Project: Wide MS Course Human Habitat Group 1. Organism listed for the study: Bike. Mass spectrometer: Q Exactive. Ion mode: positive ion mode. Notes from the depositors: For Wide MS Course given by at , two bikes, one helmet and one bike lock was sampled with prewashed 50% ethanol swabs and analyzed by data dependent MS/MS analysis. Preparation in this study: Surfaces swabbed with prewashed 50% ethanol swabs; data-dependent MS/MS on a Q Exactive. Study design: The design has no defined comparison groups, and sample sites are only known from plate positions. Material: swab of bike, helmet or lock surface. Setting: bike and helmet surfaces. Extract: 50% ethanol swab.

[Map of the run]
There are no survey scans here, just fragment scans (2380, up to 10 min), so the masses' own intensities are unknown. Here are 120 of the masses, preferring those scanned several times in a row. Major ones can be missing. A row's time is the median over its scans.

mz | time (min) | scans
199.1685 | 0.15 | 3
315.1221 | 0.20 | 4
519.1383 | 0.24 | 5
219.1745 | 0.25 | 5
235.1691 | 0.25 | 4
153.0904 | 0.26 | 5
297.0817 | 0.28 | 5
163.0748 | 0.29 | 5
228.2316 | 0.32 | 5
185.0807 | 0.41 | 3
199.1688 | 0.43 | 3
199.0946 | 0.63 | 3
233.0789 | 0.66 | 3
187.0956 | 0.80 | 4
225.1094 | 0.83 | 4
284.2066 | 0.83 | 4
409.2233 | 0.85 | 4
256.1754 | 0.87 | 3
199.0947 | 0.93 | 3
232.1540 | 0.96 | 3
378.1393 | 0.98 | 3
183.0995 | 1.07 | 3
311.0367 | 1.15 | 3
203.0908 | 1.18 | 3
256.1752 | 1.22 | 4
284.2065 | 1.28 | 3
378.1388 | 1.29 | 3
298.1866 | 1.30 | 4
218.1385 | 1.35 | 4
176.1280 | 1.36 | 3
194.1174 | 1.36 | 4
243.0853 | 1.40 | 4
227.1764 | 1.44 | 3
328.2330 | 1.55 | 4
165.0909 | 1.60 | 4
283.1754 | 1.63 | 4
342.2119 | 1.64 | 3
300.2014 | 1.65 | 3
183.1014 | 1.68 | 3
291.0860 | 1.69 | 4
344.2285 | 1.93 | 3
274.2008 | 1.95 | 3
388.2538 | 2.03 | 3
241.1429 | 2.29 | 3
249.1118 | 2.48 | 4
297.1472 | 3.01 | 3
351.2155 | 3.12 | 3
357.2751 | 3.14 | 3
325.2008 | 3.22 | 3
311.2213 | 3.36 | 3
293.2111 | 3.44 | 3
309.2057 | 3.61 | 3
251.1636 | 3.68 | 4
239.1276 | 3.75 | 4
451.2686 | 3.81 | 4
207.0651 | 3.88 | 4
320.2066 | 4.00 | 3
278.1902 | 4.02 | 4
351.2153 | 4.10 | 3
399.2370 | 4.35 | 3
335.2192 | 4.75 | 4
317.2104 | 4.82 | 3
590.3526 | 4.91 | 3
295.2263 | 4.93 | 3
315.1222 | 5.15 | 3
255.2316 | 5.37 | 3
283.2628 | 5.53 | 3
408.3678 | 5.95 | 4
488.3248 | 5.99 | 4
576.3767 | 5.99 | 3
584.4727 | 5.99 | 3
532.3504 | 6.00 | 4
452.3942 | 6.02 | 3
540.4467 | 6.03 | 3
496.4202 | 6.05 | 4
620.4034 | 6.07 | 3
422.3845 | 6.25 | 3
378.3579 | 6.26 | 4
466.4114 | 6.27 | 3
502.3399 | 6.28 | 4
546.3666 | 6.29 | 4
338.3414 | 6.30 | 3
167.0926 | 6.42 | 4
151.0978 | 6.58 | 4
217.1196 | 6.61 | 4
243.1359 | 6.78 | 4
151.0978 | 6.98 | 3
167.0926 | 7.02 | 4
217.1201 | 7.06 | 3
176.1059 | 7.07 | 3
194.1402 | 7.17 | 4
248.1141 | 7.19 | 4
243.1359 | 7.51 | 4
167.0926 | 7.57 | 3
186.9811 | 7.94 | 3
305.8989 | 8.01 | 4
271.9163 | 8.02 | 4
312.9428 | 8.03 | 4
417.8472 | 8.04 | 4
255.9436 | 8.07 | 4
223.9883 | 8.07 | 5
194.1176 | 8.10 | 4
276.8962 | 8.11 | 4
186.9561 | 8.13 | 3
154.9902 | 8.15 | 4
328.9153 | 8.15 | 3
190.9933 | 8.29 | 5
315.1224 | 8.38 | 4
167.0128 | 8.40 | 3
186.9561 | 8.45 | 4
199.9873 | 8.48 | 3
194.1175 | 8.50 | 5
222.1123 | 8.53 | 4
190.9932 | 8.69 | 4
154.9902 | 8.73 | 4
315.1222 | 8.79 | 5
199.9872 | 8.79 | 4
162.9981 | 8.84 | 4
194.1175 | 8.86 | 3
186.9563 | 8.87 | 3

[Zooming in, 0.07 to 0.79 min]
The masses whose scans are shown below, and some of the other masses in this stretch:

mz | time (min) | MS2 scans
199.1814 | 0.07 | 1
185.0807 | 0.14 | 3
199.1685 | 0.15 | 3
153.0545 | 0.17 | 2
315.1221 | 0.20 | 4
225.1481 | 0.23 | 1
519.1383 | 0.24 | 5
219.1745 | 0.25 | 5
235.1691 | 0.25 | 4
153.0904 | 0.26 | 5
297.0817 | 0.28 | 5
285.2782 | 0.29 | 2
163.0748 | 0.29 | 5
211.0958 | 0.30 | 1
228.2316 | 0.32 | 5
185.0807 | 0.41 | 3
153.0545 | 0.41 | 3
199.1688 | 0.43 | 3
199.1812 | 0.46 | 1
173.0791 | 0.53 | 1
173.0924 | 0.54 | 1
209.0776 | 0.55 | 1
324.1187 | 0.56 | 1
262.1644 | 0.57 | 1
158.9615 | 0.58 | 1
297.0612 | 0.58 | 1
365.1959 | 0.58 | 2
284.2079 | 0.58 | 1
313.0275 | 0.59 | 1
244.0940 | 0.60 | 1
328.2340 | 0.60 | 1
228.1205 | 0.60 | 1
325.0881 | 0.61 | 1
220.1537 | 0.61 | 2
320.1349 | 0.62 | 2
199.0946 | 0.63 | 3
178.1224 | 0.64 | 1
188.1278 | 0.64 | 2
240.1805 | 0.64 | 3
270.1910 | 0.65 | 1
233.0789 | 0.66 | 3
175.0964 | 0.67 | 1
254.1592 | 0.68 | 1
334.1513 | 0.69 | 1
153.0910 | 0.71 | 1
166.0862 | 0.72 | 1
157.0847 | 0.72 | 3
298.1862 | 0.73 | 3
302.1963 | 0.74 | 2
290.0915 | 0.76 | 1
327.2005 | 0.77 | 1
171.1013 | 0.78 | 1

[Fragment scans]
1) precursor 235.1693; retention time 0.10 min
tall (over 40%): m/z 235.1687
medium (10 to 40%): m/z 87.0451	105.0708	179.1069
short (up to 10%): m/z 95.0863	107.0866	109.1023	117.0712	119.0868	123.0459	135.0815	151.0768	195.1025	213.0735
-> Ion formula C15H23O2+; adduct and structure open. (p = 0.99).
Peak assignments:
  87.0451 C4H7O2+ (C11H16 lost)
  95.0863 C7H11+ (C8H12O2 lost)
  105.0708 C8H9+ (C7H14O2 lost)
  107.0866 C8H11+ (C7H12O2 lost)
  109.1023 C8H13+ (C7H10O2 lost)
  135.0815 C9H11O+ (C6H12O lost)
  179.1069 C11H15O2+ (C4H8 lost)
  235.1687 C15H23O2+ (precursor)
Possible structures for C15H22O2 [M+H]+ (probability):
  Cinnamolide, CC1(C)CCCC2(C)C3COC(=O)C3=CCC12 (0.16)
  CC1(C)CCCC2(C)C3C(=O)COC3=CCC12 (0.05)
  Drimenin, CC1(C)CCCC2(C)C3C(=O)OCC3=CCC12 (0.05)
  Petasol, C=C(C)C1CC2(C)C(=CC1=O)CCC(O)C2C (0.04)
  something else (0.70)

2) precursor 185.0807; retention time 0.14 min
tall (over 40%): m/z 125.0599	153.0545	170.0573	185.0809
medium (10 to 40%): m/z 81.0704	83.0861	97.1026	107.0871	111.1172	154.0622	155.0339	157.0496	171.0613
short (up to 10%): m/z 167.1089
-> Likely formula C9H12O4 ([M+H]+, ion C9H13O4+). (p = 0.99).
Peak assignments:
  81.0704 C6H9+ (C3H4O4 lost)
  83.0861 C6H11+ (C3H2O4 lost)
  125.0599 C7H9O2+ (C2H4O2 lost)
  153.0545 C8H9O3+ (CH4O lost)
  154.0622 C8H10O3+•
  155.0339 C7H7O4+ (C2H6 lost)
  157.0496 C7H9O4+ (C2H4 lost)
  170.0573 C8H10O4+•
  185.0809 C9H13O4+ (precursor)

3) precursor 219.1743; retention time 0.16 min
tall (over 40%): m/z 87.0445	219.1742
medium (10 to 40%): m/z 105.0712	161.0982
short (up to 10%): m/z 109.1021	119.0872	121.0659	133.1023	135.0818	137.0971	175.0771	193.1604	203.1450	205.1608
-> Ion formula probably C15H23O+. The call may need more than this one scan.

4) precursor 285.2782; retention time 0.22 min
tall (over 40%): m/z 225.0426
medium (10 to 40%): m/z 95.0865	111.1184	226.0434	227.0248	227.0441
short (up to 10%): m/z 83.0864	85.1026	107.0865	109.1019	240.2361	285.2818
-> Ion formula C18H37O2+; adduct and structure open. Much of the strong signal is not assigned to this ion.

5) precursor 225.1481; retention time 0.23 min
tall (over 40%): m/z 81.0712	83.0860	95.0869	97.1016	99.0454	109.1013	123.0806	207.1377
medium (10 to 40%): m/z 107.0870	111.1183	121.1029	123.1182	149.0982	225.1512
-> Ion formula C13H21O3+; adduct and structure open. (p = 0.98).
Peak assignments:
  83.0860 C6H11+ (C7H10O3 lost)
  97.1016 C7H13+ (C6H8O3 lost)
  109.1013 C8H13+ (C5H8O3 lost)
  123.0806 C8H11O+ (C5H10O2 lost)
  207.1377 C13H19O2+ (H2O lost)
  225.1512 C13H21O3+ (precursor)

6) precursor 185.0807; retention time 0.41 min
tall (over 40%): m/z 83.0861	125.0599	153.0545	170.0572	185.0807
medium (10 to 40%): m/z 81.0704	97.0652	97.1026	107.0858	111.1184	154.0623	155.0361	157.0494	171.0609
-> Likely formula C9H12O4 ([M+H]+, ion C9H13O4+). (p = 0.97).
Peak assignments:
  81.0704 C6H9+ (C3H4O4 lost)
  83.0861 C6H11+ (C3H2O4 lost)
  97.0652 C6H9O+ (C3H4O3 lost)
  107.0858 C8H11+ (CH2O4 lost)
  125.0599 C7H9O2+ (C2H4O2 lost)
  153.0545 C8H9O3+ (CH4O lost)
  154.0623 C8H10O3+•
  157.0494 C7H9O4+ (C2H4 lost)
  170.0572 C8H10O4+•
  185.0807 C9H13O4+ (precursor)

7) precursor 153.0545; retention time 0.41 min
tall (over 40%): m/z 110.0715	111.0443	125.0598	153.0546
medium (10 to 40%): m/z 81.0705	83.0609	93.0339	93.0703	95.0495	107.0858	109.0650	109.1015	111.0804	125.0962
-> Likely formula C8H8O3 ([M+H]+, ion C8H9O3+). (p = 0.75).
Peak assignments:
  81.0705 C6H9+ (C2O3 lost)
  93.0339 C6H5O+ (C2H4O2 lost)
  95.0495 C6H7O+ (C2H2O2 lost)
  109.0650 C7H9O+ (CO2 lost)
  111.0443 C6H7O2+ (C2H2O lost)
  125.0598 C7H9O2+ (CO lost)
  153.0546 C8H9O3+ (precursor)
Possible structures for C8H8O3 [M+H]+ (probability):
  Vanillin, COc1cc(C=O)ccc1O (0.12)
  something else (0.88)

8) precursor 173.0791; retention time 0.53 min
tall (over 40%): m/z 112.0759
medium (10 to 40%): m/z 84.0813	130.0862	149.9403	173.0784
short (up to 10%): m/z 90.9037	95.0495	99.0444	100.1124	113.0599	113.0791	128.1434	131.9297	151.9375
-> By mass alone: 113.0599 C6H9O2+.

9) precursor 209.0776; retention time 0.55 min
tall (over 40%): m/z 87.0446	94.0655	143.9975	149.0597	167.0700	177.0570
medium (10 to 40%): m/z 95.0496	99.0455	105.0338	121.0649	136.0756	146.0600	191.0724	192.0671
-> By mass alone: 136.0756 C8H10NO+, 95.0496 C6H7O+, 87.0446 C4H7O2+.

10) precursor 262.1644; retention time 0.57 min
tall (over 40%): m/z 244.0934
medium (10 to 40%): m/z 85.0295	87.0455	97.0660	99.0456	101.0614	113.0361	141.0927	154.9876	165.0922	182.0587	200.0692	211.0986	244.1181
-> Ion formula probably C12H24NO5+. This scan alone may not settle the call. Much of the strong signal is not assigned to this ion.

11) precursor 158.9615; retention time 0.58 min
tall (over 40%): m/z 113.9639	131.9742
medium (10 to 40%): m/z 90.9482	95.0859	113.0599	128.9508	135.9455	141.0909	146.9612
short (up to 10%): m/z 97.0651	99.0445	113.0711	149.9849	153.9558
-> Reads as salt cluster ion. (p = 0.80)

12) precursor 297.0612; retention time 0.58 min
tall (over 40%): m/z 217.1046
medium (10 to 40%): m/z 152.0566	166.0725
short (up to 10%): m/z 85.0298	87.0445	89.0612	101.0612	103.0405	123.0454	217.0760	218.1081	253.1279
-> Formula candidates: C14H17O3S2+, score 0.10. Losses from the precursor: SO3 to 217.1046. By mass alone: 166.0725 C6H8N5O+.

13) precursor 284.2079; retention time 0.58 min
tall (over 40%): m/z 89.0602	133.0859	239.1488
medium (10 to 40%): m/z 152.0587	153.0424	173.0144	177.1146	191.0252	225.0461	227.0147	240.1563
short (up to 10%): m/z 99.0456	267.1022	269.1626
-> Likely formula C12H26O6 ([M+NH4]+, ion C12H30NO6+). This scan alone may not settle the call. (p = 0.82).
Peak assignments:
  89.0602 C4H9O2+
  133.0859 C6H13O3+
  239.1488 C10H23O6+ (C2H7N lost)
Possible structures for C12H26O6 [M+NH4]+ (probability):
  3,6,9,12,15-Pentaoxaheptadecan-1-ol, CCOCCOCCOCCOCCOCCO (0.44)
  something else (0.56)

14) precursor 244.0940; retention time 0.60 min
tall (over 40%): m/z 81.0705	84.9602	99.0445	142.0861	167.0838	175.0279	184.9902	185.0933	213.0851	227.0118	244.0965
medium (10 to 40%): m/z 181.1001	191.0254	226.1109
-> By mass alone: 99.0445 C5H7O2+, 81.0705 C6H9+.

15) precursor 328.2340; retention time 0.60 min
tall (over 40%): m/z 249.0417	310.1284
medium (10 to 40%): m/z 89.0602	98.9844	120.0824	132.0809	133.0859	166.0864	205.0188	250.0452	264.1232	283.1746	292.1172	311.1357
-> Ion formula probably C14H34NO7+. This scan alone may not settle the call. Much of the strong signal is not assigned to this ion.

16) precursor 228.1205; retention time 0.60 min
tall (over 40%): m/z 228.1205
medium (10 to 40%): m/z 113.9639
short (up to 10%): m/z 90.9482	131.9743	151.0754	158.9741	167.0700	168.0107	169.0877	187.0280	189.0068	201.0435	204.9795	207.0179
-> Ion formula C9H19NNaO4+; adduct and structure open. This ion alone may not settle the call.

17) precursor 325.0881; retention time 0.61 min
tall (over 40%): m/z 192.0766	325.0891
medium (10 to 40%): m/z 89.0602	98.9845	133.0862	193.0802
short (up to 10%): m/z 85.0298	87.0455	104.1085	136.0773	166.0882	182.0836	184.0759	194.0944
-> Ion formula probably C13H18NaO8+. This scan alone may not settle the call. (p = 0.67).
Peak assignments:
  89.0602 C4H9O2+
  133.0862 C6H13O3+ (C7H5NaO5 lost)
  325.0891 C13H18NaO8+ (precursor)

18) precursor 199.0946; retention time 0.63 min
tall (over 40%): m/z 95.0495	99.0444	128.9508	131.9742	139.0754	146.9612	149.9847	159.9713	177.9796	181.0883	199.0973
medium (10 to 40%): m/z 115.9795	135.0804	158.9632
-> By mass alone: 135.0804 C9H11O+.

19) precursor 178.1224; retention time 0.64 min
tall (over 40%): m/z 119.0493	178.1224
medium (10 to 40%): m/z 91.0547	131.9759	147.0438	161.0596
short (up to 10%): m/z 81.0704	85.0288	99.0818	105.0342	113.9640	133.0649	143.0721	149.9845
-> Ion formula C11H16NO+; adduct and structure open.

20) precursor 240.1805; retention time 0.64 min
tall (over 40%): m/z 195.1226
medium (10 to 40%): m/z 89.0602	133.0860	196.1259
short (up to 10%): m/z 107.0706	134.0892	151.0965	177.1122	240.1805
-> [M+NH4]+ of C10H22O5, probably 3,6,9,12-Tetraoxatetradecan-1-ol, CCOCCOCCOCCOCCO. (p = 0.73).
Peak assignments:
  89.0602 C4H9O2+
  107.0706 C4H11O3+ (*OCCOCCO)
  151.0965 C6H15O4+ (*OCCOCCOCCO)
  177.1122 C8H17O4+
  195.1226 C8H19O5+ (C2H7N lost)
  240.1805 C10H26NO5+ (precursor)
Possible structures for C10H22O5 [M+NH4]+ (probability):
  3,6,9,12-Tetraoxatetradecan-1-ol, CCOCCOCCOCCOCCO (0.73)
  something else (0.27)

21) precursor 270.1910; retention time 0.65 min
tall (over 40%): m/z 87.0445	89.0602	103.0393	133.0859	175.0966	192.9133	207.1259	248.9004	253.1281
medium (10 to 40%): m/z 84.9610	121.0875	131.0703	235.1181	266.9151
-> Ion formula probably C11H28NO6+. (p = 0.51).
Peak assignments:
  87.0445 C4H7O2+
  89.0602 C4H9O2+
  103.0393 C4H7O3+
  131.0703 C6H11O3+
  133.0859 C6H13O3+
  175.0966 C8H15O4+

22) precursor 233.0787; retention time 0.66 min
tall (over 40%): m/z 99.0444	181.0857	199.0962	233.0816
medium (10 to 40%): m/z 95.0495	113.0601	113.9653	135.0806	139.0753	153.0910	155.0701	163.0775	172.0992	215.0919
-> By mass alone: 135.0806 C9H11O+, 113.0601 C6H9O2+, 99.0444 C5H7O2+, 95.0495 C6H7O+.

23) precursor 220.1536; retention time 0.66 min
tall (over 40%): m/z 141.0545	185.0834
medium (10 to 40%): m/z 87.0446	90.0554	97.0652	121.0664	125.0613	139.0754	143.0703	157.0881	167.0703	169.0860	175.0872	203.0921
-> Ion formula probably C10H22NO4+. This scan alone may not settle the call. Much of the strong signal is not assigned to this ion.

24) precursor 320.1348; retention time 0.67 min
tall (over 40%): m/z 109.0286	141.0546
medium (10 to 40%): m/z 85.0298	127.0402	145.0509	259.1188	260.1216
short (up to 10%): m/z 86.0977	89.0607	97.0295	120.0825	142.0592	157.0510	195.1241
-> Likely formula C13H18O8 ([M+NH4]+, ion C13H22NO8+). This scan alone may not settle the call. (p = 0.83).
Peak assignments:
  89.0607 C4H9O2+
  97.0295 C5H5O2+
  109.0286 C6H5O2+
  141.0546 C7H9O3+ (C6H13NO5 lost)
  259.1188 C12H19O6+ (CH3NO2 lost)
Possible structures for C13H18O8 [M+NH4]+ (probability):
  Methoxybenzenediol + O-Hex, COc1cc(O)ccc1OC1OC(CO)C(O)C(O)C1O (0.21)
  COc1cc(O)cc(OC2OC(CO)C(O)C(O)C2O)c1 (0.11)
  Tachioside, COc1cc(OC2OC(CO)C(O)C(O)C2O)ccc1O (0.10)
  COc1ccc(O)c(OC2OC(CO)C(O)C(O)C2O)c1 (0.05)
  COc1c(O)cccc1OC1OC(CO)C(O)C(O)C1O (0.05)
  something else (0.48)

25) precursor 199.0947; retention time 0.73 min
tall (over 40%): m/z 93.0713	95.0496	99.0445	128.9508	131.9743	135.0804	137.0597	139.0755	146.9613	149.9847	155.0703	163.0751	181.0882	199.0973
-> Losses from the precursor: 2 H2O to 163.0751. By mass alone: 155.0703 C8H11O3+, 135.0804 C9H11O+.

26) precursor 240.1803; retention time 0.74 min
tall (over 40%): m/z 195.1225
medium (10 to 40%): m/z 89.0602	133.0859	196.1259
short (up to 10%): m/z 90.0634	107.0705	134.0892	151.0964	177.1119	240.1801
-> [M+NH4]+ of C10H22O5, probably 3,6,9,12-Tetraoxatetradecan-1-ol, CCOCCOCCOCCOCCO. (p = 0.73). Class: Organooxygen compounds.
Peak assignments:
  89.0602 C4H9O2+
  107.0705 C4H11O3+ (*OCCOCCO)
  151.0964 C6H15O4+ (*OCCOCCOCCO)
  177.1119 C8H17O4+
  195.1225 C8H19O5+ (C2H7N lost)
  240.1801 C10H26NO5+ (precursor)
Possible structures for C10H22O5 [M+NH4]+ (probability):
  3,6,9,12-Tetraoxatetradecan-1-ol, CCOCCOCCOCCOCCO (0.73)
  something else (0.27)

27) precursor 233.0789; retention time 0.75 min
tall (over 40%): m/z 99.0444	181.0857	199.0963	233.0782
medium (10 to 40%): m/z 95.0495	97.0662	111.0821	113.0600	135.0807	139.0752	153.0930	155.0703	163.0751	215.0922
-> Ion formula C11H14NaO4+; adduct and structure open. This ion alone may not settle the call. (p = 0.93).
Peak assignments:
  95.0495 C6H7O+ (C5H7NaO3 lost)
  99.0444 C5H7O2+ (C6H7NaO2 lost)
  113.0600 C6H9O2+ (C5H5NaO2 lost)
  135.0807 C9H11O+ (C2H3NaO3 lost)
  139.0752 C8H11O2+ (C3H3NaO2 lost)
  155.0703 C8H11O3+ (C3H3NaO lost)
  163.0751 C10H11O2+ (CH3NaO2 lost)
  181.0857 C10H13O3+ (CHNaO lost)
  233.0782 C11H14NaO4+ (precursor)

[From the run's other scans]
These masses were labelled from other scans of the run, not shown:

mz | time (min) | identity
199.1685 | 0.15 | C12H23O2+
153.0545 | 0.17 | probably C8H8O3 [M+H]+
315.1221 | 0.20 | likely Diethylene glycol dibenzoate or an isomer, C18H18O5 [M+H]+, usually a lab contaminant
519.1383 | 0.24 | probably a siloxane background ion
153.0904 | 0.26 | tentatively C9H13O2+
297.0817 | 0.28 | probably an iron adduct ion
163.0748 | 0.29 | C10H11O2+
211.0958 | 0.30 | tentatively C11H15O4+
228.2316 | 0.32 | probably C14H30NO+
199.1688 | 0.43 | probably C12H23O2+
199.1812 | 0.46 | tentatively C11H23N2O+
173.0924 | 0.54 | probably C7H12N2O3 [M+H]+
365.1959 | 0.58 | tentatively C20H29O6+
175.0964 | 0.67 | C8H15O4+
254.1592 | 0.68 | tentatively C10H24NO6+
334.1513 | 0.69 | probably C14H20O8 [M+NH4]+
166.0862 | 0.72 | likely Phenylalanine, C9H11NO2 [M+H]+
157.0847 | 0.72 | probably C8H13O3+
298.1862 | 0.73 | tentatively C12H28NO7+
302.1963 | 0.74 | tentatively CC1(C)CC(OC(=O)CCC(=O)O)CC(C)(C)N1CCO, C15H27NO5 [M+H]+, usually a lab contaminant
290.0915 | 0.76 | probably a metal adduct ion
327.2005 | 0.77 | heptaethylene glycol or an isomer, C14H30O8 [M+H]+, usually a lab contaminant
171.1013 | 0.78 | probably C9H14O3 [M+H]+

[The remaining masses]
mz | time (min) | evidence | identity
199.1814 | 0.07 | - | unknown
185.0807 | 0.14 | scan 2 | probably C9H12O4 [M+H]+
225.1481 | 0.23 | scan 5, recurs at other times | C13H21O3+ (perhaps background, or a peak's tail)
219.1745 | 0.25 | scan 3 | tentatively C15H23O+
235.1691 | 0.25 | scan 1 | C15H23O2+
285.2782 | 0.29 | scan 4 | probably C18H37O2+ (the spectrum may be mixed)
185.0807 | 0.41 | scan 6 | probably C9H12O4 [M+H]+
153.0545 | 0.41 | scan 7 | probably C8H8O3 [M+H]+
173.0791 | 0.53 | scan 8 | unknown
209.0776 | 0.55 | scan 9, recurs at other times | unknown (perhaps background, or a peak's tail)
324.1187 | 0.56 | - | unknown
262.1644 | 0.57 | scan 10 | tentatively C12H24NO5+ (the spectrum may be mixed)
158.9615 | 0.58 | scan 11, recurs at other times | probably a salt cluster ion (perhaps background, or a peak's tail)
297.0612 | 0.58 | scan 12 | unknown
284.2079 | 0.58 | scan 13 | probably C12H26O6 [M+NH4]+
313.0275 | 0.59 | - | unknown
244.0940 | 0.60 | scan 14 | unknown
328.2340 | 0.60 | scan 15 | tentatively C14H34NO7+ (the spectrum may be mixed)
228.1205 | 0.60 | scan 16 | probably C9H19NNaO4+
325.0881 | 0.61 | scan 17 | tentatively C13H18NaO8+
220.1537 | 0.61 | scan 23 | tentatively C10H22NO4+ (the spectrum may be mixed)
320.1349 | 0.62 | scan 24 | probably C13H18O8 [M+NH4]+
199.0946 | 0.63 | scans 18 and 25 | unknown
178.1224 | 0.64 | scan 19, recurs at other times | probably C11H16NO+ (perhaps background, or a peak's tail)
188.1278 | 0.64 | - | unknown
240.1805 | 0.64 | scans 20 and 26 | likely 3,6,9,12-Tetraoxatetradecan-1-ol, C10H22O5 [M+NH4]+, usually a lab contaminant
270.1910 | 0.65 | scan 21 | tentatively C11H28NO6+
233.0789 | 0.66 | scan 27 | probably C11H14NaO4+
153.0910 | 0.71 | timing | probably [M+H-H2O]+ of the molecule that gives 171.1013 (C9H14O3)

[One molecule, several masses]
- At 0.78 min, 2 masses probably come from one molecule, C9H14O3: 171.1013 [M+H]+ and 153.0910 [M+H-H2O]+.